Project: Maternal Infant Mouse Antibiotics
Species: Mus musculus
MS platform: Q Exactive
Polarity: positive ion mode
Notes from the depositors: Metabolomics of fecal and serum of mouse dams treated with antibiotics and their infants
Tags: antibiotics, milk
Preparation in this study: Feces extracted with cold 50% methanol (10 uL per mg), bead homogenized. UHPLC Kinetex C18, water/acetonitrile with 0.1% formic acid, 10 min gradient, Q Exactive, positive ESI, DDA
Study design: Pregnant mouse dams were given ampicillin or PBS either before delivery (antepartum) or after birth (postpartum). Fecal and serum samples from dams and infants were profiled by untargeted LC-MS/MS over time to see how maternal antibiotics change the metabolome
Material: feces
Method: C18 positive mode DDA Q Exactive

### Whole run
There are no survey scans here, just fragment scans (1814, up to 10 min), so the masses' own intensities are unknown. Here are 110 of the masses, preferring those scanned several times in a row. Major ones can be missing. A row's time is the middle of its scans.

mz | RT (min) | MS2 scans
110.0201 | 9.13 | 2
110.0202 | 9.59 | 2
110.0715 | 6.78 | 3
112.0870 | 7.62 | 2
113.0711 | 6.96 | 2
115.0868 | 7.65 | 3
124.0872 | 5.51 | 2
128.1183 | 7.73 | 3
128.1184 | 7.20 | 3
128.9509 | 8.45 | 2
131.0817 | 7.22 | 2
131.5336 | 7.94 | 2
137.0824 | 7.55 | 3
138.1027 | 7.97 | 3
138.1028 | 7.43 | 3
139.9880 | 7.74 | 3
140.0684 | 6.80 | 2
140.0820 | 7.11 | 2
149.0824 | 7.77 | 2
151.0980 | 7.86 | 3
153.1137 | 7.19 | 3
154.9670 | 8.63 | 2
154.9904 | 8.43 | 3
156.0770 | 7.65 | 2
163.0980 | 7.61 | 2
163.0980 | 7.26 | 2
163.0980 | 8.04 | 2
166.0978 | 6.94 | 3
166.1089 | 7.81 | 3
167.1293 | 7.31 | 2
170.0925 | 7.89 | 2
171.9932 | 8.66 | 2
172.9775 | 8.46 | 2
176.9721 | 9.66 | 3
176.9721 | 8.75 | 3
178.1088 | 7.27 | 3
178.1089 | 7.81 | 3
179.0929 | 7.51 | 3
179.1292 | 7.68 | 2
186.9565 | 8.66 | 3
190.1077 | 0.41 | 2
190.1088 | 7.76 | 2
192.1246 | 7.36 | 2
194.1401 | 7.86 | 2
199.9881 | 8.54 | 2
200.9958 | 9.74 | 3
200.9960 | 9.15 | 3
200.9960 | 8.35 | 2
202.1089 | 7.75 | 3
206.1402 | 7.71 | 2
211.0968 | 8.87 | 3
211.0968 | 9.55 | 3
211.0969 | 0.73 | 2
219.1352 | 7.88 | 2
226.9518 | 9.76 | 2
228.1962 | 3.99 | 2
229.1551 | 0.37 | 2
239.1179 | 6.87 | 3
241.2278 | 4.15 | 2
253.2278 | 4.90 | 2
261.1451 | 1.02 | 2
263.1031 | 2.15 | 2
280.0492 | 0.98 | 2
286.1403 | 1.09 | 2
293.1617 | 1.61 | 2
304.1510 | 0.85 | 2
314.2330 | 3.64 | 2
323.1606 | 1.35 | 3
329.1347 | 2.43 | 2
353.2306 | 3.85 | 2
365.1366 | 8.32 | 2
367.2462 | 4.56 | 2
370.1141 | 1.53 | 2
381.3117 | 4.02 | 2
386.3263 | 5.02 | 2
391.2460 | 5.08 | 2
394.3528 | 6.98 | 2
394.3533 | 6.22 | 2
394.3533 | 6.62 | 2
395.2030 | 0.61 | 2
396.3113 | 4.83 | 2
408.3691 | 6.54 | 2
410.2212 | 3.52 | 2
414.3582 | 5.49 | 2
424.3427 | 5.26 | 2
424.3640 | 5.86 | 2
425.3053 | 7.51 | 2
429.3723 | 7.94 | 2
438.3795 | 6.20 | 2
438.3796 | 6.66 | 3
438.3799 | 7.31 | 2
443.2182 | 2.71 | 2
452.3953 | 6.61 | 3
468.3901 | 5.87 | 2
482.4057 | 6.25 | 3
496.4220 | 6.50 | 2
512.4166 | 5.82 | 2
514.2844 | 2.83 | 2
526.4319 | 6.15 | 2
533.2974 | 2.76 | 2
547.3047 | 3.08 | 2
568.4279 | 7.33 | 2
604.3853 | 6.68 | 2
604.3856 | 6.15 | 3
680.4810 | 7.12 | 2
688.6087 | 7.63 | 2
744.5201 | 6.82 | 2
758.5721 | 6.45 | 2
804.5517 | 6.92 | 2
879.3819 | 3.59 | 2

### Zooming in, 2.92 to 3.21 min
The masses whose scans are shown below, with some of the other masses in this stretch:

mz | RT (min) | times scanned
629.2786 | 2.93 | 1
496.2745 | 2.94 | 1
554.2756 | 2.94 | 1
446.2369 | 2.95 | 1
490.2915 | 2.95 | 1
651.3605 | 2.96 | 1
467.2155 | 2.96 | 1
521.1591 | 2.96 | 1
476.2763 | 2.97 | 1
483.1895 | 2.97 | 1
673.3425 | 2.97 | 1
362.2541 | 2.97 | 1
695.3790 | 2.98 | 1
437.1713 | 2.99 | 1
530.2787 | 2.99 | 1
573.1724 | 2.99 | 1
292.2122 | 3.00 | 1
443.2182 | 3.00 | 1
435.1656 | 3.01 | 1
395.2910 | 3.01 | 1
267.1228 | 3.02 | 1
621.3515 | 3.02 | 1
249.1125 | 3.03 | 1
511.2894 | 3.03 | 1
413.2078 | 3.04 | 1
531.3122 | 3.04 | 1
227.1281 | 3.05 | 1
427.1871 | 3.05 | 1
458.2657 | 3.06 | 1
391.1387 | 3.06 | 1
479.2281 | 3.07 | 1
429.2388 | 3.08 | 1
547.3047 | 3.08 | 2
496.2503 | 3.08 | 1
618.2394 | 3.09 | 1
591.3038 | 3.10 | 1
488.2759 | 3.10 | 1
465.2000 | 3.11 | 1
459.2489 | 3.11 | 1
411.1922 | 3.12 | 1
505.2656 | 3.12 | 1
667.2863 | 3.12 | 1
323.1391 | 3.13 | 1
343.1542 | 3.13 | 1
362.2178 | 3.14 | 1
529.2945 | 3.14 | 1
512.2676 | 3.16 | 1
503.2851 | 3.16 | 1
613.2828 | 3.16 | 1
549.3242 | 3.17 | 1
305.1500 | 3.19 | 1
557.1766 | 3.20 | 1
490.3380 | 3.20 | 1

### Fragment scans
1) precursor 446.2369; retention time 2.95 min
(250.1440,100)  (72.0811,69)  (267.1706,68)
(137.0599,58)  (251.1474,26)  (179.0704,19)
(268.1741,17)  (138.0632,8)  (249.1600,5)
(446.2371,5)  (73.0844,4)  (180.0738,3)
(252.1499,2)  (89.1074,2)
[M+H]+ of C24H32N2O6; best candidate, uncertain: JBIR-94, COc1cc(CCC(=O)NCCCCNC(=O)CCc2ccc(O)c(OC)c2)ccc1O. What was isolated is the M+1 isotope of that ion. (p = 0.57)

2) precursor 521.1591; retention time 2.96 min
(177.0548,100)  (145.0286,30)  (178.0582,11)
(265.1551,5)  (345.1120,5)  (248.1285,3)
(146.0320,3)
Likely formula C24H28N2O9S ([M+H]+, ion C24H29N2O9S+). (p = 0.99). Likely class: Cinnamic acids and derivatives.
Annotated peaks: 145.0286: C9H5O2+; 177.0548: C10H9O3+; 265.1551: C14H21N2O3+
Chance of each structure for C24H28N2O9S [M+H]+: COc1cc(C=CC(=O)NCCCCNC(=O)C=Cc2ccc(OS(=O)(=O)O)c(OC)c2)ccc1O (in silico) (0.14); something else (0.86)

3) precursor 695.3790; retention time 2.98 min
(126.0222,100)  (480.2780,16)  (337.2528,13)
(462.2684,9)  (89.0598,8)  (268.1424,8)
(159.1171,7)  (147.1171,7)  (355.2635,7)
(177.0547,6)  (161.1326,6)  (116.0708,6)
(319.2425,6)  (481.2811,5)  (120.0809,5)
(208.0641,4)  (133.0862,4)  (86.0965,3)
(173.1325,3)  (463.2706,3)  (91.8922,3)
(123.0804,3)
Likely formula C32H55NO12S ([M+NH4]+, ion C32H59N2O12S+). (p = 0.86).
Annotated peaks: 89.0598: C4H9O2+; 116.0708: C5H10NO2+; 120.0809: C8H10N+; 126.0222: C2H8NO3S+; 147.1171: C11H15+; 159.1171: C12H15+; 161.1326: C12H17+; 177.0547: C10H9O3+; 355.2635: C24H35O2+

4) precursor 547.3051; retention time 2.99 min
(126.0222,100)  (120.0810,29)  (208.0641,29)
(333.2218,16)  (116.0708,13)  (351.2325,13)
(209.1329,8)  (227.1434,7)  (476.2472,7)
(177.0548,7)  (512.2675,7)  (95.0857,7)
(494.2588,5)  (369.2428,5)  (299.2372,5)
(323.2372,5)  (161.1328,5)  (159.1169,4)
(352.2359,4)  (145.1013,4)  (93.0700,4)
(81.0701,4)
Tentative composition C26H47N2O8S+. (p = 0.54).
Annotated peaks: 81.0701: C6H9+; 93.0700: C7H9+; 95.0857: C7H11+; 116.0708: C5H10NO2+; 120.0810: C8H10N+; 126.0222: C2H8NO3S+; 145.1013: C11H13+; 159.1169: C12H15+; 161.1328: C12H17+; 177.0548: C10H9O3+; 208.0641: C7H14NO4S+; 227.1434: C16H19O+; 299.2372: C21H31O+; 476.2472: C26H38NO5S+; 494.2588: C26H40NO6S+ (loss of 2 H2O + NH3); 512.2675: C26H42NO7S+ (loss of H2O + NH3)
Chance of each structure for C26H43NO8S [M+NH4]+: CC(C=CC(=O)NCCS(=O)(=O)O)C1CCC2C3C(O)C(O)C4CC(O)CCC4(C)C3CC(O)C12C (0.14); something else (0.86)

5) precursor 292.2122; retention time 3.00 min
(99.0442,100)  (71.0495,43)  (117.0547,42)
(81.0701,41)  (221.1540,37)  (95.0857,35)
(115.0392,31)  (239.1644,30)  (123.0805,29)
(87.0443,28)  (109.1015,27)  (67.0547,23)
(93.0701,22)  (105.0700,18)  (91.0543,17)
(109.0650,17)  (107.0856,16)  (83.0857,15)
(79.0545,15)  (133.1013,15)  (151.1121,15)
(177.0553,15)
The ion is C14H30NO5+. (p = 1.00).
Annotated peaks: 67.0547: C5H7+; 71.0495: C4H7O+; 79.0545: C6H7+; 81.0701: C6H9+; 83.0857: C6H11+; 87.0443: C4H7O2+; 91.0543: C7H7+; 93.0701: C7H9+; 95.0857: C7H11+; 99.0442: C5H7O2+; 105.0700: C8H9+; 107.0856: C8H11+; 109.0650: C7H9O+; 109.1015: C8H13+; 115.0392: C5H7O3+; 117.0547: C5H9O3+; 123.0805: C8H11O+; 133.1013: C10H13+; 151.1121: C10H15O+; 221.1540: C14H21O2+; 239.1644: C14H23O3+ (loss of 2 H2O + NH3)

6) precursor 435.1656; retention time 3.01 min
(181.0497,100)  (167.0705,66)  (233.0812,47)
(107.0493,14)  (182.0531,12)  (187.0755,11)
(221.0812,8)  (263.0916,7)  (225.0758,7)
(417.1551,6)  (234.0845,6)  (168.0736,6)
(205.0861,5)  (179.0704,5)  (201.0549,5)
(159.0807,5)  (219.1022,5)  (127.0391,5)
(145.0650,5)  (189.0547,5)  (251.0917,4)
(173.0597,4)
Likely formula C22H26O9 ([M+H]+, ion C22H27O9+). (p = 0.97). Likely class: Furanoid lignans.
Annotated peaks: 107.0493: C7H7O+; 127.0391: C6H7O3+; 145.0650: C10H9O+; 159.0807: C11H11O+; 167.0705: C9H11O3+; 179.0704: C10H11O3+; 181.0497: C9H9O4+; 187.0755: C12H11O2+; 189.0547: C11H9O3+; 201.0549: C12H9O3+; 205.0861: C12H13O3+; 219.1022: C13H15O3+; 221.0812: C12H13O4+; 225.0758: C11H13O5+; 233.0812: C13H13O4+; 251.0917: C13H15O5+; 263.0916: C14H15O5+; 417.1551: C22H25O8+ (loss of H2O)
Chance of each structure for C22H26O9 [M+H]+: Ciwujiatone, COc1cc(C(=O)C2COC(c3cc(OC)c(O)c(OC)c3)C2CO)cc(OC)c1O (0.45); COc1cc(C2OCC3C2COC3(O)c2cc(OC)c(O)c(OC)c2)cc(OC)c1O (in silico) (0.03); something else (0.52)

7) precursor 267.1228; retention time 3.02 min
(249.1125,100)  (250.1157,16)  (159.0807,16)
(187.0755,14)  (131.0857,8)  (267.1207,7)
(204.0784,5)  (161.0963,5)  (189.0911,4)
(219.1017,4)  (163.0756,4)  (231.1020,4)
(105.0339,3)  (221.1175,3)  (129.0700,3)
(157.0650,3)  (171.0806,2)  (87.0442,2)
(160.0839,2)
Likely formula C14H18O5 ([M+H]+, ion C14H19O5+). (p = 0.93).
Annotated peaks: 131.0857: C10H11+; 159.0807: C11H11O+; 161.0963: C11H13O+; 163.0756: C10H11O2+; 187.0755: C12H11O2+; 189.0911: C12H13O2+ (loss of C2H6O3); 219.1017: C13H15O3+ (loss of CH4O2); 249.1125: C14H17O4+ (loss of H2O); 267.1207: C14H19O5+ (precursor)

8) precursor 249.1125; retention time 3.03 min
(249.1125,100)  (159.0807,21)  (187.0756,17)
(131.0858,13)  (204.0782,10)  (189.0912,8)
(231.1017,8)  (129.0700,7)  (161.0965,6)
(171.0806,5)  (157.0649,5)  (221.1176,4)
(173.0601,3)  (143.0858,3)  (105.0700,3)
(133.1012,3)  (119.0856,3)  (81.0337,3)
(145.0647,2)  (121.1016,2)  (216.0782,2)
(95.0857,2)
Comes out with scan 7, and together they fit one molecule, C14H18O5, as [M+H]+ there and [M+H-H2O]+ here. The ion is then C14H17O4+.
Annotated peaks: 81.0337: C5H5O+; 95.0857: C7H11+; 105.0700: C8H9+; 119.0856: C9H11+; 121.1016: C9H13+; 129.0700: C10H9+; 131.0858: C10H11+; 133.1012: C10H13+; 143.0858: C11H11+; 145.0647: C10H9O+; 157.0649: C11H9O+ (loss of C3H8O3); 159.0807: C11H11O+ (loss of C3H6O3); 161.0965: C11H13O+ (loss of C3H4O3); 171.0806: C12H11O+ (loss of C2H6O3); 173.0601: C11H9O2+ (loss of C3H8O2); 187.0756: C12H11O2+ (loss of C2H6O2); 189.0912: C12H13O2+ (loss of C2H4O2); 204.0782: C12H12O3+•; 216.0782: C13H12O3+•; 221.1176: C13H17O3+ (loss of CO); 231.1017: C14H15O3+ (loss of H2O); 249.1125: C14H17O4+ (precursor)

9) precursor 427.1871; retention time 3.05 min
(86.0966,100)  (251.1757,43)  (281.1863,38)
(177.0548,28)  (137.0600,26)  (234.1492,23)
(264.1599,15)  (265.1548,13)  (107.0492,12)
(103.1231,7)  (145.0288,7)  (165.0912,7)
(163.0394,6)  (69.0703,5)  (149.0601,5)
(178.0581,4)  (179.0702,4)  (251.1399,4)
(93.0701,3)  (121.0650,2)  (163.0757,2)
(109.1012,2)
Tentative composition C23H27N2O6+. (p = 0.64).
Annotated peaks: 69.0703: C5H9+; 86.0966: C5H12N+; 103.1231: C5H15N2+; 107.0492: C7H7O+; 137.0600: C8H9O2+; 145.0288: C9H5O2+; 149.0601: C9H9O2+; 163.0394: C9H7O3+; 165.0912: C10H13O2+; 177.0548: C10H9O3+; 234.1492: C14H20NO2+; 264.1599: C15H22NO3+; 265.1548: C14H21N2O3+

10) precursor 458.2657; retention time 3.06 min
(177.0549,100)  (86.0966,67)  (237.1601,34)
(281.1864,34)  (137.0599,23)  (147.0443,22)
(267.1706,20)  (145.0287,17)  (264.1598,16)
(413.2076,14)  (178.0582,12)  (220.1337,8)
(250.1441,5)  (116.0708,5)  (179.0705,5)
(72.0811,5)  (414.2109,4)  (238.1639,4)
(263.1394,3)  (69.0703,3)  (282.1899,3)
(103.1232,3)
Tentative composition C25H36N3O5+. (p = 0.68).
Annotated peaks: 72.0811: C4H10N+; 86.0966: C5H12N+; 116.0708: C5H10NO2+; 137.0599: C8H9O2+; 145.0287: C9H5O2+; 147.0443: C9H7O2+; 177.0549: C10H9O3+; 179.0705: C10H11O3+; 220.1337: C13H18NO2+; 237.1601: C13H21N2O2+; 250.1441: C14H20NO3+; 264.1598: C15H22NO3+; 267.1706: C14H23N2O3+; 281.1864: C15H25N2O3+; 413.2076: C23H29N2O5+ (loss of C2H7N)

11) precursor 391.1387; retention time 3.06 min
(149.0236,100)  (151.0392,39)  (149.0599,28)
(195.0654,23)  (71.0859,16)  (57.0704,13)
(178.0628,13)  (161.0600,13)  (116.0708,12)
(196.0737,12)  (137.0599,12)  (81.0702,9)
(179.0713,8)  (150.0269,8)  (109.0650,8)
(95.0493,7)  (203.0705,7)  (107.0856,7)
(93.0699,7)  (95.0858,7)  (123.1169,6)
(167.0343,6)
Likely formula C20H22O8 ([M+H]+, ion C20H23O8+). (p = 0.94).
Annotated peaks: 57.0704: C4H9+; 71.0859: C5H11+; 81.0702: C6H9+; 93.0699: C7H9+; 95.0493: C6H7O+; 95.0858: C7H11+; 107.0856: C8H11+; 109.0650: C7H9O+; 123.1169: C9H15+; 137.0599: C8H9O2+; 149.0236: C8H5O3+; 149.0599: C9H9O2+; 151.0392: C8H7O3+; 161.0600: C10H9O2+; 167.0343: C8H7O4+; 178.0628: C10H10O3+•; 179.0713: C10H11O3+; 195.0654: C10H11O4+; 196.0737: C10H12O4+•; 203.0705: C12H11O3+

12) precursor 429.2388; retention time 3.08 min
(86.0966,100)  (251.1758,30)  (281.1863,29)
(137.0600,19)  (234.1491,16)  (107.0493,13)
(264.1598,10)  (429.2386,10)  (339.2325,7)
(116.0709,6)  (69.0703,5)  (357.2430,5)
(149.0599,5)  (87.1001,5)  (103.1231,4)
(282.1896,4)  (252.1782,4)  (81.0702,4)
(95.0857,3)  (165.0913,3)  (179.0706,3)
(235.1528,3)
Likely formula C24H32N2O5 ([M+H]+, ion C24H33N2O5+). (p = 0.96). Likely class: Phenols.
Annotated peaks: 69.0703: C5H9+; 86.0966: C5H12N+; 103.1231: C5H15N2+; 107.0493: C7H7O+; 116.0709: C5H10NO2+; 137.0600: C8H9O2+; 149.0599: C9H9O2+; 234.1491: C14H20NO2+; 251.1758: C14H23N2O2+; 264.1598: C15H22NO3+; 281.1863: C15H25N2O3+; 339.2325: C23H31O2+ (loss of CH2N2O3); 357.2430: C23H33O3+ (loss of CN2O2); 429.2386: C24H33N2O5+ (precursor)
Chance of each structure for C24H32N2O5 [M+H]+: COc1cc(CCC(=O)NCCCCCNC(=O)CCc2ccc(O)cc2)ccc1O (in silico) (0.22); something else (0.78)

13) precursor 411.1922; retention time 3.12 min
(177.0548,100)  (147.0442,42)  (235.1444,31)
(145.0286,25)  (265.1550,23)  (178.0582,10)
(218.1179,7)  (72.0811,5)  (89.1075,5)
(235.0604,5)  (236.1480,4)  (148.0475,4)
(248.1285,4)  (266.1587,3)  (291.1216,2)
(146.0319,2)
Likely COc1cc(C=CC(=O)NCCCCNC(=O)C=Cc2ccc(O)cc2)ccc1O (C23H26N2O5, [M+H]+). (p = 0.72). Likely class: Cinnamic acids and derivatives.
Annotated peaks: 72.0811: C4H10N+; 89.1075: C4H13N2+; 145.0286: C9H5O2+; 147.0442: C9H7O2+ coumaroyl acylium; 177.0548: C10H9O3+ feruloyl acylium; 218.1179: C13H16NO2+ from *CCCCNC(=O)C=Cc1ccc(O)cc1; 235.0604: C12H11O5+; 235.1444: C13H19N2O2+ from *NCCCCNC(=O)C=Cc1ccc(O)cc1; 265.1550: C14H21N2O3+
Chance of each structure for C23H26N2O5 [M+H]+: COc1cc(C=CC(=O)NCCCCNC(=O)C=Cc2ccc(O)cc2)ccc1O (0.72); Coumaroyl feruloylputrescine, COc1cc(C=CC(=O)N(CCCCN)C(=O)C=Cc2ccc(O)cc2)ccc1O (0.04); something else (0.24)

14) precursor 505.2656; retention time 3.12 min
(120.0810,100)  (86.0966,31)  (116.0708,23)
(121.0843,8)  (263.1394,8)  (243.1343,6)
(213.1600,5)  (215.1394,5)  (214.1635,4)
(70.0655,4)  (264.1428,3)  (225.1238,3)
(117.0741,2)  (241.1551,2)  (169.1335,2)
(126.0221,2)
The ion is C25H37N4O7+. (p = 1.00). Likely class: Carboxylic acids and derivatives.
Annotated peaks: 86.0966: C5H12N+; 116.0708: C5H10NO2+; 120.0810: C8H10N+; 213.1600: C11H21N2O2+; 215.1394: C10H19N2O3+; 243.1343: C11H19N2O4+; 263.1394: C14H19N2O3+

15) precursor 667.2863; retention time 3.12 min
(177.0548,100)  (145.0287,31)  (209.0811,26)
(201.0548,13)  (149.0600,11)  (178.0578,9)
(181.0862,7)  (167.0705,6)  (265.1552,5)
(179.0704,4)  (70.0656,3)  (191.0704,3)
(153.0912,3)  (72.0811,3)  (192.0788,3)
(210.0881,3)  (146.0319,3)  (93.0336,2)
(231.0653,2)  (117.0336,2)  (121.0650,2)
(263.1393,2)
Tentative composition C35H43N2O11+. (p = 0.75).
Annotated peaks: 145.0287: C9H5O2+; 149.0600: C9H9O2+; 167.0705: C9H11O3+; 177.0548: C10H9O3+; 179.0704: C10H11O3+; 181.0862: C10H13O3+; 201.0548: C12H9O3+; 209.0811: C11H13O4+; 265.1552: C14H21N2O3+

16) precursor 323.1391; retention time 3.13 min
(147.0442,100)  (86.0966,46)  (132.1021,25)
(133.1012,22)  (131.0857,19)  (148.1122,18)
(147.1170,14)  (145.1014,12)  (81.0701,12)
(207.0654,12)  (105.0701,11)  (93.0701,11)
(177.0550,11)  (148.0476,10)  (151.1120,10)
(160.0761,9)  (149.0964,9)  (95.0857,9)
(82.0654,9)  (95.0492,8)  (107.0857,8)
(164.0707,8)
Likely N-(p-Coumaroyl) serotonin, O=C(C=Cc1ccc(O)cc1)NCCc1c[nH]c2ccc(O)cc12 or a close isomer (C19H18N2O3, [M+H]+). (p = 0.75).
Annotated peaks: 81.0701: C6H9+; 82.0654: C5H8N+; 86.0966: C5H12N+; 93.0701: C7H9+; 95.0492: C6H7O+; 95.0857: C7H11+; 105.0701: C8H9+; 107.0857: C8H11+; 131.0857: C10H11+; 133.1012: C10H13+; 145.1014: C11H13+; 147.0442: C9H7O2+; 147.1170: C11H15+; 148.1122: C10H14N+; 149.0964: C10H13O+; 160.0761: C10H10NO+; 164.0707: C9H10NO2+; 177.0550: C10H9O3+
Chance of each structure for C19H18N2O3 [M+H]+: N-(p-Coumaroyl) serotonin, O=C(C=Cc1ccc(O)cc1)NCCc1c[nH]c2ccc(O)cc12 (0.27); something else (0.73)

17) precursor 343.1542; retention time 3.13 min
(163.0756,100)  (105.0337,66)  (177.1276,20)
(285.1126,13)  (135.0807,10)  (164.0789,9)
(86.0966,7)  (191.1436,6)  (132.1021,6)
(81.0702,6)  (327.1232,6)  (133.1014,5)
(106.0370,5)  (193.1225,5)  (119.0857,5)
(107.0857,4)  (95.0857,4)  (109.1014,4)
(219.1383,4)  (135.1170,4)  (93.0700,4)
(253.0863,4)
[M+H]+ of C20H22O5; best candidate, uncertain: Di(propylene glycol) dibenzoate, CC(COCC(C)OC(=O)c1ccccc1)OC(=O)c1ccccc1. (p = 0.54).
Annotated peaks: 81.0702: C6H9+; 93.0700: C7H9+; 95.0857: C7H11+; 105.0337: C7H5O+; 107.0857: C8H11+; 109.1014: C8H13+; 119.0857: C9H11+; 133.1014: C10H13+; 135.0807: C9H11O+; 135.1170: C10H15+; 163.0756: C10H11O2+; 177.1276: C12H17O+; 191.1436: C13H19O+; 193.1225: C12H17O2+; 219.1383: C14H19O2+; 285.1126: C17H17O4+ (loss of C3H6O); 327.1232: C19H19O5+ (loss of CH4)
Chance of each structure for C20H22O5 [M+H]+: Di(propylene glycol) dibenzoate, CC(COCC(C)OC(=O)c1ccccc1)OC(=O)c1ccccc1 (0.54); 2-(2-benzoyloxypropoxy)propyl benzoate, CC(COC(=O)c1ccccc1)OCC(C)OC(=O)c1ccccc1 (0.21); 3-(3-benzoyloxypropoxy)propyl benzoate, O=C(OCCCOCCCOC(=O)c1ccccc1)c1ccccc1 (0.13); 2-(1-benzoyloxypropan-2-yloxy)propyl benzoate, CC(COC(=O)c1ccccc1)OC(C)COC(=O)c1ccccc1 (0.03); something else (0.09)

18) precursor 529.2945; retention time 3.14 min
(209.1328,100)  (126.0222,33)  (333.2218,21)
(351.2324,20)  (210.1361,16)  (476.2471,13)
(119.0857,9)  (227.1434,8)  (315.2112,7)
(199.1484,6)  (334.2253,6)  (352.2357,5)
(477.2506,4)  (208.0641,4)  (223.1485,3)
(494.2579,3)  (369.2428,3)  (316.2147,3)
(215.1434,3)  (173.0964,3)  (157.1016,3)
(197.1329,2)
Likely formula C26H41NO7S ([M+NH4]+, ion C26H45N2O7S+). (p = 0.97). Likely class: Steroids and steroid derivatives.
Annotated peaks: 119.0857: C9H11+; 126.0222: C2H8NO3S+; 199.1484: C15H19+; 227.1434: C16H19O+; 476.2471: C26H38NO5S+ (loss of 2 H2O + NH3)

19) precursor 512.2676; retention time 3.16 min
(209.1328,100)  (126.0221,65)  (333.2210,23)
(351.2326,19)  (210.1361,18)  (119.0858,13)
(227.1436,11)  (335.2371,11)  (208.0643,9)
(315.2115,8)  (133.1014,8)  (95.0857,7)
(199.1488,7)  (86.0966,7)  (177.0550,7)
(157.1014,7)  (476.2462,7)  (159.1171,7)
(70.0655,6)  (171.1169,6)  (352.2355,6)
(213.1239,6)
Comes out with scan 18, and the two masses fit one molecule, C26H41NO7S, as [M+NH4]+ there and [M+H]+ here. That would make the ion C26H42NO7S+.
Annotated peaks: 70.0655: C4H8N+; 86.0966: C5H12N+; 95.0857: C7H11+; 119.0858: C9H11+; 126.0221: C2H8NO3S+; 133.1014: C10H13+; 157.1014: C12H13+; 159.1171: C12H15+; 171.1169: C13H15+; 177.0550: C10H9O3+; 199.1488: C15H19+; 208.0643: C7H14NO4S+; 209.1328: C16H17+; 227.1436: C16H19O+; 315.2115: C24H27+; 333.2210: C24H29O+; 335.2371: C24H31O+; 351.2326: C24H31O2+; 476.2462: C26H38NO5S+ (loss of 2 H2O)
Chance of each structure for C26H41NO7S [M+H]+: CC(CCC(=O)NCCS(=O)(=O)O)C1CCC2C3C(O)CC4=CC(=O)CCC4(C)C3CC(O)C12C (in silico) (0.11); something else (0.89)

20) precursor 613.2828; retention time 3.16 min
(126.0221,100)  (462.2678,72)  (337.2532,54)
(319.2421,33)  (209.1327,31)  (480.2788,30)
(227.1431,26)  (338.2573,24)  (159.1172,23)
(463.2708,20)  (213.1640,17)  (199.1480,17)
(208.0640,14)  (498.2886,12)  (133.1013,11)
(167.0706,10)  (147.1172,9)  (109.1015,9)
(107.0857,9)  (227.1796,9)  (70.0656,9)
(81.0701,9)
Tentative composition C26H49N2O10S2+. (p = 0.56).
Annotated peaks: 70.0656: C4H8N+; 81.0701: C6H9+; 107.0857: C8H11+; 109.1015: C8H13+; 126.0221: C2H8NO3S+; 133.1013: C10H13+; 147.1172: C11H15+; 159.1172: C12H15+; 167.0706: C9H11O3+; 199.1480: C15H19+; 208.0640: C7H14NO4S+; 213.1640: C16H21+; 227.1431: C16H19O+; 227.1796: C17H23+
Chance of each structure for C26H45NO10S2 [M+NH4]+: 3-Sulfocholyltaurine, CC(CCC(=O)NCCS(=O)(=O)O)C1CCC2C3C(O)CC4CC(OS(=O)(=O)O)CCC4(C)C3CC(O)C12C (0.12); something else (0.88)

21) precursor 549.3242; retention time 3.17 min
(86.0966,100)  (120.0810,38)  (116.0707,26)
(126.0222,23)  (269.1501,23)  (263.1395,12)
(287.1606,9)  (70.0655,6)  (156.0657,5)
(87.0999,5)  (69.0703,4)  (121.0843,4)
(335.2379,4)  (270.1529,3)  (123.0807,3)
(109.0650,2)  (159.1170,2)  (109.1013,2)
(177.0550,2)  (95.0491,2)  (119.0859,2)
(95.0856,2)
Fragments with one fitting formula: 156.0657 C7H10NO3+, 120.0810 C8H10N+, 116.0707 C5H10NO2+, 86.0966 C5H12N+, 70.0655 C4H8N+.

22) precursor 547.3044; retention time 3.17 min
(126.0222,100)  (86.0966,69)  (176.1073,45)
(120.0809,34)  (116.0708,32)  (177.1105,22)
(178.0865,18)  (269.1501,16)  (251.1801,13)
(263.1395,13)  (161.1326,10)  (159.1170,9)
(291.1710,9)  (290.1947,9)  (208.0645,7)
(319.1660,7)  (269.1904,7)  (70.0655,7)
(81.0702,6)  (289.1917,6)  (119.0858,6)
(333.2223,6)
Tentative composition C26H47N2O8S+. A better scan would help confirm this. (p = 0.72).
Annotated peaks: 70.0655: C4H8N+; 81.0702: C6H9+; 86.0966: C5H12N+; 116.0708: C5H10NO2+; 119.0858: C9H11+; 120.0809: C8H10N+; 126.0222: C2H8NO3S+; 159.1170: C12H15+; 161.1326: C12H17+; 176.1073: C11H14NO+; 178.0865: C10H12NO2+; 208.0645: C7H14NO4S+; 263.1395: C14H19N2O3+; 269.1501: C13H21N2O4+; 269.1904: C19H25O+; 289.1917: C17H25N2O2+; 290.1947: C18H28NS+; 291.1710: C16H23N2O3+; 333.2223: C24H29O+

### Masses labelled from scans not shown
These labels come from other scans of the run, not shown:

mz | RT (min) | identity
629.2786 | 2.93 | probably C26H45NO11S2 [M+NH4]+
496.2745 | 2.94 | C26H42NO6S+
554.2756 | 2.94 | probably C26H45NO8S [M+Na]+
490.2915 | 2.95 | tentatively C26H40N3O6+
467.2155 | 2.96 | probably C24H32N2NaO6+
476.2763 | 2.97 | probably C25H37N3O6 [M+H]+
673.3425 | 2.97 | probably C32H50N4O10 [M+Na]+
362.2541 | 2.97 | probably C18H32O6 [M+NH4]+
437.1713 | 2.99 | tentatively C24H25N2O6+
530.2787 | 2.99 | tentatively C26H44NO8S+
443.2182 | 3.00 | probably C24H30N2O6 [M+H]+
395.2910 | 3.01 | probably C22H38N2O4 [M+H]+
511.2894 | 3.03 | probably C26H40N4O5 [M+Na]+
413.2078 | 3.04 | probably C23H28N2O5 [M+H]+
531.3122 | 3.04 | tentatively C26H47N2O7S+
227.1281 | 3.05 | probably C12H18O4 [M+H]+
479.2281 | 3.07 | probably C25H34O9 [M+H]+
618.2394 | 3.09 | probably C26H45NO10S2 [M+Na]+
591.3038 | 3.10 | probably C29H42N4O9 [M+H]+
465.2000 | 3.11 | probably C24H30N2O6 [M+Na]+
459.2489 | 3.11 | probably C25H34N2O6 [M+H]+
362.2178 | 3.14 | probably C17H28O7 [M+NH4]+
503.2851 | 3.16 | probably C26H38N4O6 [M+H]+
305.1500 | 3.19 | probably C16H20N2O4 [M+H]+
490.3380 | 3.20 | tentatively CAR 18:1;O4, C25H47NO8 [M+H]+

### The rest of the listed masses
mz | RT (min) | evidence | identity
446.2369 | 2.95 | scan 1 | perhaps an isotope peak of C24H33N2O6+
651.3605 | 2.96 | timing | probably [M+H]+ of the molecule that gives 673.3425 (C32H50N4O10)
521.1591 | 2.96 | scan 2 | probably C24H28N2O9S [M+H]+
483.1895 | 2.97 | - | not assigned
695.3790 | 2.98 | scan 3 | probably C32H55NO12S [M+NH4]+
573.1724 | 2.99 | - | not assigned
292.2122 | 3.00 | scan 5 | C14H30NO5+
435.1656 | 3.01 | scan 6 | probably C22H26O9 [M+H]+
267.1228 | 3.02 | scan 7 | probably C14H18O5 [M+H]+
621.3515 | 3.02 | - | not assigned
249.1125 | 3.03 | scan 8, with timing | probably [M+H-H2O]+ of the molecule that gives 267.1228 (C14H18O5)
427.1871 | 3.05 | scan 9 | tentatively C23H27N2O6+
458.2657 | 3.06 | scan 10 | tentatively C25H36N3O5+
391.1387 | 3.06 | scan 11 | probably C20H22O8 [M+H]+
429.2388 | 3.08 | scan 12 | probably C24H32N2O5 [M+H]+
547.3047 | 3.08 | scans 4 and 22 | tentatively C26H47N2O8S+
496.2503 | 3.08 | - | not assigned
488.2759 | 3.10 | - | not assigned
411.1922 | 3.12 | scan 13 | likely COc1cc(C=CC(=O)NCCCCNC(=O)C=Cc2ccc(O)cc2)ccc1O, C23H26N2O5 [M+H]+
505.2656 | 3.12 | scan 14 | C25H37N4O7+
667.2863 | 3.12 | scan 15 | tentatively C35H43N2O11+
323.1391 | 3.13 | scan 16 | likely N-(p-Coumaroyl) serotonin or an isomer, C19H18N2O3 [M+H]+
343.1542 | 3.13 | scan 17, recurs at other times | tentatively Di(propylene glycol) dibenzoate, C20H22O5 [M+H]+, usually a lab contaminant (perhaps background, or a peak's tail)
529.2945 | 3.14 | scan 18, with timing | probably [M+NH4]+ of the molecule that gives 512.2676 (C26H41NO7S)
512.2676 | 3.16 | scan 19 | probably C26H41NO7S [M+H]+
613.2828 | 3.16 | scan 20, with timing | probably [M+NH4]+ of the molecule that gives 618.2394 (C26H45NO10S2)
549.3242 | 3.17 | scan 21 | not assigned
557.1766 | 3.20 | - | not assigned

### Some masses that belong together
- At 2.97 min, 2 masses probably come from one molecule, C32H50N4O10: 673.3425 [M+Na]+ and 651.3605 [M+H]+.
- At 3.02 min, 2 masses probably come from one molecule, C14H18O5: 267.1228 [M+H]+ and 249.1125 [M+H-H2O]+.
- At 3.09 min, 2 masses probably come from one molecule, C26H45NO10S2: 618.2394 [M+Na]+ and 613.2828 [M+NH4]+.
- At 3.16 min, 2 masses probably come from one molecule, C26H41NO7S: 512.2676 [M+H]+ and 529.2945 [M+NH4]+.